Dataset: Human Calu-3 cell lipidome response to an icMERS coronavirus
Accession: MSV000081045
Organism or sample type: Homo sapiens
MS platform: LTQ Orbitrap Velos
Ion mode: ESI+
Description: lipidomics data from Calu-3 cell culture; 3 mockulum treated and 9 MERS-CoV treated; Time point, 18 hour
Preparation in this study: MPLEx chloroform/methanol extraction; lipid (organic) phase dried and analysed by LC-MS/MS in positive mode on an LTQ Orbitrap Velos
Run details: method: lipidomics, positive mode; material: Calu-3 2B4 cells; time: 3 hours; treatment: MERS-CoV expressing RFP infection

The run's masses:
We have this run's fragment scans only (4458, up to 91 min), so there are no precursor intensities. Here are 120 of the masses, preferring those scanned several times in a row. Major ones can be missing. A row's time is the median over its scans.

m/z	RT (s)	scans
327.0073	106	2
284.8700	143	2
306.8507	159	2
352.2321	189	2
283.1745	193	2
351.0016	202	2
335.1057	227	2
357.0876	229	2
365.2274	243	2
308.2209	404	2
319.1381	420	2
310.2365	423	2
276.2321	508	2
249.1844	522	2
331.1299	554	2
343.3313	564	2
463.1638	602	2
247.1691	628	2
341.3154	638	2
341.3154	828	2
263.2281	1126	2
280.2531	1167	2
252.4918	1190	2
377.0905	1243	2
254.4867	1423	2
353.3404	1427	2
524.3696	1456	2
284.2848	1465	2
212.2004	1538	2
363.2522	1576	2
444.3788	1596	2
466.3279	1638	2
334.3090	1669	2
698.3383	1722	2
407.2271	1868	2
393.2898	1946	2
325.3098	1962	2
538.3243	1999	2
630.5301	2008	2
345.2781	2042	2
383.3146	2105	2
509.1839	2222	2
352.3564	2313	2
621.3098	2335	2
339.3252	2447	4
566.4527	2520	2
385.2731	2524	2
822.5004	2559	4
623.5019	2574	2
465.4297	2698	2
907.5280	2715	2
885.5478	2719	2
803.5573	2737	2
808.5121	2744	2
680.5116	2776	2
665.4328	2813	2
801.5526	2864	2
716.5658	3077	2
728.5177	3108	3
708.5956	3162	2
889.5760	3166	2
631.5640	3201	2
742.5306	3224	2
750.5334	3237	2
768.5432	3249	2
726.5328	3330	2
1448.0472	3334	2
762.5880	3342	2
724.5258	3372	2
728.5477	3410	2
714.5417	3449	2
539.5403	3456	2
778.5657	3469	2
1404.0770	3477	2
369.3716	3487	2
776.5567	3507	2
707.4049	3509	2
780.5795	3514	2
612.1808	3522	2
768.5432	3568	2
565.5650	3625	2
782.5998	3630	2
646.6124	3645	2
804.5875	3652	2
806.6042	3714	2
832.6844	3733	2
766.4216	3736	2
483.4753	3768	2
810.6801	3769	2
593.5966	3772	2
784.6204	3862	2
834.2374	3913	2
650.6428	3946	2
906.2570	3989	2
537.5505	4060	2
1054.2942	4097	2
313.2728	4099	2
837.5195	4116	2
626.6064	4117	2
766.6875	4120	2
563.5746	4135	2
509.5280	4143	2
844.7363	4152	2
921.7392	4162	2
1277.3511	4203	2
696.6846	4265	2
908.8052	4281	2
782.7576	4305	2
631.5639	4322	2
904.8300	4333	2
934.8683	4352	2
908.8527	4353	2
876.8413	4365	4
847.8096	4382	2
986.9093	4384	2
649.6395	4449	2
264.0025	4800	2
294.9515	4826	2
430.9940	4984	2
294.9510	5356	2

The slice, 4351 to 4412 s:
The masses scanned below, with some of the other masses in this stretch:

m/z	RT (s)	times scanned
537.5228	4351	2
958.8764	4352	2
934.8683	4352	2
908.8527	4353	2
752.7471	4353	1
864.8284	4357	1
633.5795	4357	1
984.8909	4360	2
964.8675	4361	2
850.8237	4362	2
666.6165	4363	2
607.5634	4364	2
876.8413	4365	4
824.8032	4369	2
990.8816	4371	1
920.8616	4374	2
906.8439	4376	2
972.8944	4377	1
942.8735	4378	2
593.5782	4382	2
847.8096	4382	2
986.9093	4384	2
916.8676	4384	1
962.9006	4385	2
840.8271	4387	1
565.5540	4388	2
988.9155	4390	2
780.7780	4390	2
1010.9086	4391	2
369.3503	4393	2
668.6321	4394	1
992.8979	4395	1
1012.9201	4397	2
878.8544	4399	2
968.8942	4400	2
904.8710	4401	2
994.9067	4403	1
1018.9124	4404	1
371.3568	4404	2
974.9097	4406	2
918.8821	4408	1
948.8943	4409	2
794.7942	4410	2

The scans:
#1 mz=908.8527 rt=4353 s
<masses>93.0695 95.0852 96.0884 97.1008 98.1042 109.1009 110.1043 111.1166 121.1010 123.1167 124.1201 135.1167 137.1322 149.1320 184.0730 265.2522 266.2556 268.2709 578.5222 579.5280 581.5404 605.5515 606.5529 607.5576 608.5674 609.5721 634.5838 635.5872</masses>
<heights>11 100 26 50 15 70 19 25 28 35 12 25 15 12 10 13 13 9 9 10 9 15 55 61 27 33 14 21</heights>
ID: Best ion formula, uncertain: C57H112NO6+.

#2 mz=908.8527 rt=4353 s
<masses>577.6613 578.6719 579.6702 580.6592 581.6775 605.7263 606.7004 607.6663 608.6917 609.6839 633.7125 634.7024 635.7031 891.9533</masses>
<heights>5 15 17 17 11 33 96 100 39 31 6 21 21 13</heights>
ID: Best ion formula, uncertain: C57H112NO6+. The selected precursor is its M+2 isotope peak.

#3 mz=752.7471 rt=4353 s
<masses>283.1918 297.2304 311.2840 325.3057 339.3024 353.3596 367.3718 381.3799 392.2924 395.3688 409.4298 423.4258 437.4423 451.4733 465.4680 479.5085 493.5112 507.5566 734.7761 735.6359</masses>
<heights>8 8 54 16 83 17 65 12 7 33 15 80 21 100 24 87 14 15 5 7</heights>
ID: Best ion formula, uncertain: C48H98NO4+.

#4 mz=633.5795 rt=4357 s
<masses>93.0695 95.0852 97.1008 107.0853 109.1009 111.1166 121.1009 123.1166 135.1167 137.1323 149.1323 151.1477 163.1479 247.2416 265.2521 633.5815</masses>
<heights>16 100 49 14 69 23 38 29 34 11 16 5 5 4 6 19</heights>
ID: Best ion formula, uncertain: C41H77O4+. (p = 0.81).
Assigned peaks:
633.5815 precursor
265.2521 C18H33O+
247.2416 C18H31+
163.1479 C12H19+
151.1477 C11H19+
149.1323 C11H17+
137.1323 C10H17+
135.1167 C10H15+
123.1166 C9H15+
121.1009 C9H13+
111.1166 C8H15+
109.1009 C8H13+
107.0853 C8H11+
97.1008 C7H13+
95.0852 C7H11+
93.0695 C7H9+

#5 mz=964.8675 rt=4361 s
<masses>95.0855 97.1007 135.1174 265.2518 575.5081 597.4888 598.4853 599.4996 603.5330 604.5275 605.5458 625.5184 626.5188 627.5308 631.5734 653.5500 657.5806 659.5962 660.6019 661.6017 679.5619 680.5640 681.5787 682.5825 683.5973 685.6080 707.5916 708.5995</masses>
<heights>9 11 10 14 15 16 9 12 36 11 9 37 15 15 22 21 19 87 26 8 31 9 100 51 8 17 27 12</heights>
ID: Best ion formula, uncertain: C63H114NO5+. A better scan would help confirm this. (p = 0.73).
Assigned peaks:
683.5973 C45H79O4+
681.5787 C45H77O4+
659.5962 C43H79O4+
657.5806 C43H77O4+
653.5500 C43H73O4+
625.5184 C41H69O4+
604.5275 C38H70NO4+
603.5330 C39H71O4+
597.4888 C39H65O4+
265.2518 C18H33O+
135.1174 C10H15+
97.1007 C7H13+
95.0855 C7H11+

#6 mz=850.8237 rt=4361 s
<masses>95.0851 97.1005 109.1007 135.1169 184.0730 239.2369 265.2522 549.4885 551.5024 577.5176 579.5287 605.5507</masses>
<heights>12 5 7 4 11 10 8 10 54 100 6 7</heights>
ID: Best ion formula, uncertain: C54H108NO5+. A better scan would help confirm this. Much of the strong signal is not assigned to this ion.

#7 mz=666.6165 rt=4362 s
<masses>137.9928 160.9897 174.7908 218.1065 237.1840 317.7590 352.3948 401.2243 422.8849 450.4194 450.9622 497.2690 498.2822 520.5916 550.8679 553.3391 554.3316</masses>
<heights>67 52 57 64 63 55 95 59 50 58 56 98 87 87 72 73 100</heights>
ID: Composition C45H80NO2+; not identified further. A better scan would help confirm this.

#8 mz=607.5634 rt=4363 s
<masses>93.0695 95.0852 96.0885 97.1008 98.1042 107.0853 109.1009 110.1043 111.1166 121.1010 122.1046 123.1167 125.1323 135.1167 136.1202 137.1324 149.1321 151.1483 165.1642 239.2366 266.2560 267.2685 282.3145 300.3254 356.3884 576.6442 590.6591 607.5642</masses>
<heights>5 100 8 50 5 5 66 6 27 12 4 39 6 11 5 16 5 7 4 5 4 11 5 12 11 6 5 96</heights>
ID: Best ion formula, uncertain: C39H75O4+. A better scan would help confirm this. (p = 0.73).
Assigned peaks:
607.5642 precursor
267.2685 C18H35O+
239.2366 C16H31O+
165.1642 C12H21+
151.1483 C11H19+
149.1321 C11H17+
137.1324 C10H17+
135.1167 C10H15+
125.1323 C9H17+
123.1167 C9H15+
121.1010 C9H13+
111.1166 C8H15+
109.1009 C8H13+
107.0853 C8H11+
97.1008 C7H13+
95.0852 C7H11+
93.0695 C7H9+

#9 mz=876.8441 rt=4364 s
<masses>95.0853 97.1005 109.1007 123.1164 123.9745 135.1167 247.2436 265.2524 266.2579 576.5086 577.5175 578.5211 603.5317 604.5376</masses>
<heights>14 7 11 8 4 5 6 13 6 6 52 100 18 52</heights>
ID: By mass alone: 135.1167 C10H15+, 123.1164 C9H15+, 109.1007 C8H13+, 97.1005 C7H13+, 95.0853 C7H11+.

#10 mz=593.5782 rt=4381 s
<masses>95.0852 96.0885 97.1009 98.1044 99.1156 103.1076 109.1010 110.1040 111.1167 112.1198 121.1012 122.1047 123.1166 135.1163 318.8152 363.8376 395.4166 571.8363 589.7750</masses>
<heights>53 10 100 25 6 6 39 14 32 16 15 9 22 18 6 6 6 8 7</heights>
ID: By mass alone: 135.1163 C10H15+, 123.1166 C9H15+, 121.1012 C9H13+, 111.1167 C8H15+, 109.1010 C8H13+, 97.1009 C7H13+, 95.0852 C7H11+.

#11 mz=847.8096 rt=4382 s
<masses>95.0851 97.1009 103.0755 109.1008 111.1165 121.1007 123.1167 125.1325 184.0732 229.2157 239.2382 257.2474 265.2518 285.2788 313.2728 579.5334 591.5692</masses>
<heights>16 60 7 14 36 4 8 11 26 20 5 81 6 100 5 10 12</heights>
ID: Best ion formula, uncertain: C55H107O5+.
Assigned peaks:
591.5692 C39H75O3+
579.5334 C37H71O4+
313.2728 C19H37O3+
285.2788 C18H37O2+
265.2518 C18H33O+
257.2474 C16H33O2+
229.2157 C14H29O2+
125.1325 C9H17+
123.1167 C9H15+
121.1007 C9H13+
111.1165 C8H15+
109.1008 C8H13+
103.0755 C5H11O2+
97.1009 C7H13+
95.0851 C7H11+

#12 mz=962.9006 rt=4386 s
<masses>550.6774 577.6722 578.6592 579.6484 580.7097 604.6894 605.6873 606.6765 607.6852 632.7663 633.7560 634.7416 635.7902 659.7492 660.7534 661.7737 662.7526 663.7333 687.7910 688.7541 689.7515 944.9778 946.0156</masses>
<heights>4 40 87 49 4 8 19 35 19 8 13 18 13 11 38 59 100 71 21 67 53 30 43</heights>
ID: Best ion formula, uncertain: C61H118NO6+. The selected precursor is its M+2 isotope peak.

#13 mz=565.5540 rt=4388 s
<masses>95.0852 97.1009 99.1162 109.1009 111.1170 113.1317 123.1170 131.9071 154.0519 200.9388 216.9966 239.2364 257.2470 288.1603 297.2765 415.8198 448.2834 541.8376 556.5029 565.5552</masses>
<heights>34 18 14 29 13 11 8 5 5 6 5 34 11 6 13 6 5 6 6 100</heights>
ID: Formula candidates: C37H73O3+, score 0.81. Top candidate: [M+H]+ of C37H72O3. If C37H73O3+: fragments: 257.2470 C16H33O2+, 239.2364 C16H31O+, 123.1170 C9H15+, 113.1317 C8H17+, 111.1170 C8H15+, 109.1009 C8H13+, 99.1162 C7H15+, 97.1009 C7H13+, 95.0852 C7H11+.

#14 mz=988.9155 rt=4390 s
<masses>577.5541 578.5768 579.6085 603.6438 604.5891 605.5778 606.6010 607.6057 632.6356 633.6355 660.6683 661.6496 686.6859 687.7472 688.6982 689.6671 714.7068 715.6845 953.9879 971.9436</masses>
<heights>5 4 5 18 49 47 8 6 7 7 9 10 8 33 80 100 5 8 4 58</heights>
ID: Best ion formula, uncertain: C63H120NO6+. The selected precursor is its M+2 isotope peak. (p = 0.68)

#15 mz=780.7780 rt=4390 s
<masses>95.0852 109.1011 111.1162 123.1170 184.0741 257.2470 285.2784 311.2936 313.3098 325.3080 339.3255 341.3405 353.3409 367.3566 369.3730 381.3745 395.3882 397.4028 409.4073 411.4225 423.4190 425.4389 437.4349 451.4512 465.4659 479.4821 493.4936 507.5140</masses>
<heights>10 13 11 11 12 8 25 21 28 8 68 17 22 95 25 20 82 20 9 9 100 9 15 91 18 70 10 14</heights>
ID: Best ion formula, uncertain: C50H102NO4+.
Assigned peaks:
507.5140 C34H67O2+
479.4821 C32H63O2+
465.4659 C31H61O2+
451.4512 C30H59O2+
437.4349 C29H57O2+
423.4190 C28H55O2+
397.4028 C26H53O2+
395.3882 C26H51O2+
369.3730 C24H49O2+
367.3566 C24H47O2+
353.3409 C23H45O2+
341.3405 C22H45O2+
339.3255 C22H43O2+
313.3098 C20H41O2+
311.2936 C20H39O2+
285.2784 C18H37O2+
257.2470 C16H33O2+
123.1170 C9H15+
111.1162 C8H15+
109.1011 C8H13+
95.0852 C7H11+

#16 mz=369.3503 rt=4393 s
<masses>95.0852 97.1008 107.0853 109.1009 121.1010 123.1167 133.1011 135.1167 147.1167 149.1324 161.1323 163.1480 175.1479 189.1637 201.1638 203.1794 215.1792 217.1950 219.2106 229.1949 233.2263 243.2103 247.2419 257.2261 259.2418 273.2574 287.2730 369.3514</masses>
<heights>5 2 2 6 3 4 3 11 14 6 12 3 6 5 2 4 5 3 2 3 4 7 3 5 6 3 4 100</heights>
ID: Composition C27H45+; not identified further. (p = 1.00). Class: Steroids and steroid derivatives.
Assigned peaks:
369.3514 precursor
287.2730 C21H35+ loss of C6H10
273.2574 C20H33+ loss of C7H12
259.2418 C19H31+
257.2261 C19H29+
247.2419 C18H31+
243.2103 C18H27+
233.2263 C17H29+
229.1949 C17H25+
219.2106 C16H27+
217.1950 C16H25+
215.1792 C16H23+
203.1794 C15H23+
201.1638 C15H21+
189.1637 C14H21+
175.1479 C13H19+
163.1480 C12H19+
161.1323 C12H17+
149.1324 C11H17+
147.1167 C11H15+
135.1167 C10H15+
133.1011 C10H13+
123.1167 C9H15+
121.1010 C9H13+
109.1009 C8H13+
107.0853 C8H11+
97.1008 C7H13+
95.0852 C7H11+

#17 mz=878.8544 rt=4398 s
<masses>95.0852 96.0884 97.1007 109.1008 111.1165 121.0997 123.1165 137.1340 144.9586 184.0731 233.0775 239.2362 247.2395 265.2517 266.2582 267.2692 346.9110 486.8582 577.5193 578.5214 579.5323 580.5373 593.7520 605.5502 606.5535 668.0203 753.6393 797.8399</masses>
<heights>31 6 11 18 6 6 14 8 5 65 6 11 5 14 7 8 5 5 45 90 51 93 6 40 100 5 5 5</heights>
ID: By mass alone: 123.1165 C9H15+, 111.1165 C8H15+, 109.1008 C8H13+, 97.1007 C7H13+, 95.0852 C7H11+.

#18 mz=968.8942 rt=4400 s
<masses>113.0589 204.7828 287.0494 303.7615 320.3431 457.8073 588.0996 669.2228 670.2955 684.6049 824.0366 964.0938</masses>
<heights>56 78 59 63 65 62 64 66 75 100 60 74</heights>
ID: Best ion formula, uncertain: C63H118NO5+. A better scan would help confirm this.

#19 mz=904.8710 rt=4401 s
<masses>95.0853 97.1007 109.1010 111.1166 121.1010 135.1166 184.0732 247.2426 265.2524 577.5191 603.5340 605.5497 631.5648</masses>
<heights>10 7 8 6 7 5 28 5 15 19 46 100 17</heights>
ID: Best ion formula, uncertain: C58H114NO5+.
Assigned peaks:
605.5497 C39H73O4+
577.5191 C37H69O4+
265.2524 C18H33O+
247.2426 C18H31+
135.1166 C10H15+
121.1010 C9H13+
111.1166 C8H15+
109.1010 C8H13+
97.1007 C7H13+
95.0853 C7H11+

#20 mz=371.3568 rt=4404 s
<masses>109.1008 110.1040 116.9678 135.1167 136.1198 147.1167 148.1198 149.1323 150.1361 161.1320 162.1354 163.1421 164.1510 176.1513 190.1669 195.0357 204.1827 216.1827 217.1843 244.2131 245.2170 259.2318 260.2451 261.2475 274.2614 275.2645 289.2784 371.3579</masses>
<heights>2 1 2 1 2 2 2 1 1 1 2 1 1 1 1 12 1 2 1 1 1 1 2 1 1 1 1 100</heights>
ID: By mass alone: 161.1320 C12H17+, 149.1323 C11H17+, 147.1167 C11H15+, 135.1167 C10H15+, 109.1008 C8H13+.

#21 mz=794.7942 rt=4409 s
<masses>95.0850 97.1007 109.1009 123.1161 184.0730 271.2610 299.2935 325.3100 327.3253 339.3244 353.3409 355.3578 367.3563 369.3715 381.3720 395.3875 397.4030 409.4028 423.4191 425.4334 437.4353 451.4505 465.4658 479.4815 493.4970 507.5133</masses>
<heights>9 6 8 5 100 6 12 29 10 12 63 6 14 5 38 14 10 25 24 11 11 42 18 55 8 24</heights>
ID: By mass alone: 109.1009 C8H13+, 97.1007 C7H13+, 95.0850 C7H11+.

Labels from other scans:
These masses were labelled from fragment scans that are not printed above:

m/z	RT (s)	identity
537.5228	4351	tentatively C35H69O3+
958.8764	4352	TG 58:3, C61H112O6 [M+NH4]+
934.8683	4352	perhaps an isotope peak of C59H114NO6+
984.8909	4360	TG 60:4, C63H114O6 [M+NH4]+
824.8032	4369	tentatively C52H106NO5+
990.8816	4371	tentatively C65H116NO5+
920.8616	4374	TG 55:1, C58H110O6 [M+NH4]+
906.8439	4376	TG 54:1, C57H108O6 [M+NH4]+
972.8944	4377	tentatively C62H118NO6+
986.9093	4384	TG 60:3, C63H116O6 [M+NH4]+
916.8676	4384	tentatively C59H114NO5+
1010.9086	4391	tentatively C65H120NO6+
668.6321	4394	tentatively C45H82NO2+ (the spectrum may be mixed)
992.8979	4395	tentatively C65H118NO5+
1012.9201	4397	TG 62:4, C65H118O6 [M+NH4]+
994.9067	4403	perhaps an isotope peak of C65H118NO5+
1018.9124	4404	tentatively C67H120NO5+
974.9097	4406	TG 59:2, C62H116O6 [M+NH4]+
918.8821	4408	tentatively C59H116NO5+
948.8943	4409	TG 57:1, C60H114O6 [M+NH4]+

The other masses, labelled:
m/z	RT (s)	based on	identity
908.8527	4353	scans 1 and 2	perhaps an isotope peak of C57H112NO6+
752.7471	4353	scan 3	tentatively C48H98NO4+
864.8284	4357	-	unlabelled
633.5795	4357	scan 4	tentatively C41H77O4+
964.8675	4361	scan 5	tentatively C63H114NO5+
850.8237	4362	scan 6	tentatively C54H108NO5+ (the spectrum may be mixed)
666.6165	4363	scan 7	probably C45H80NO2+
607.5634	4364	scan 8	tentatively C39H75O4+
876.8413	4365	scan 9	unlabelled
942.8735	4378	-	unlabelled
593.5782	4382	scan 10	unlabelled
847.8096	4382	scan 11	tentatively C55H107O5+
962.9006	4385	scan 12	perhaps an isotope peak of C61H118NO6+
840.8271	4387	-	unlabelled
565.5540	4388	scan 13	unlabelled
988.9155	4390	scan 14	perhaps an isotope peak of C63H120NO6+
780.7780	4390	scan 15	tentatively C50H102NO4+
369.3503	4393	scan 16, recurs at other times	C27H45+ (perhaps background, or a peak's tail)
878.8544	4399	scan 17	unlabelled
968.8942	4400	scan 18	tentatively C63H118NO5+
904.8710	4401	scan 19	tentatively C58H114NO5+
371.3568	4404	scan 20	unlabelled
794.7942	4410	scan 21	unlabelled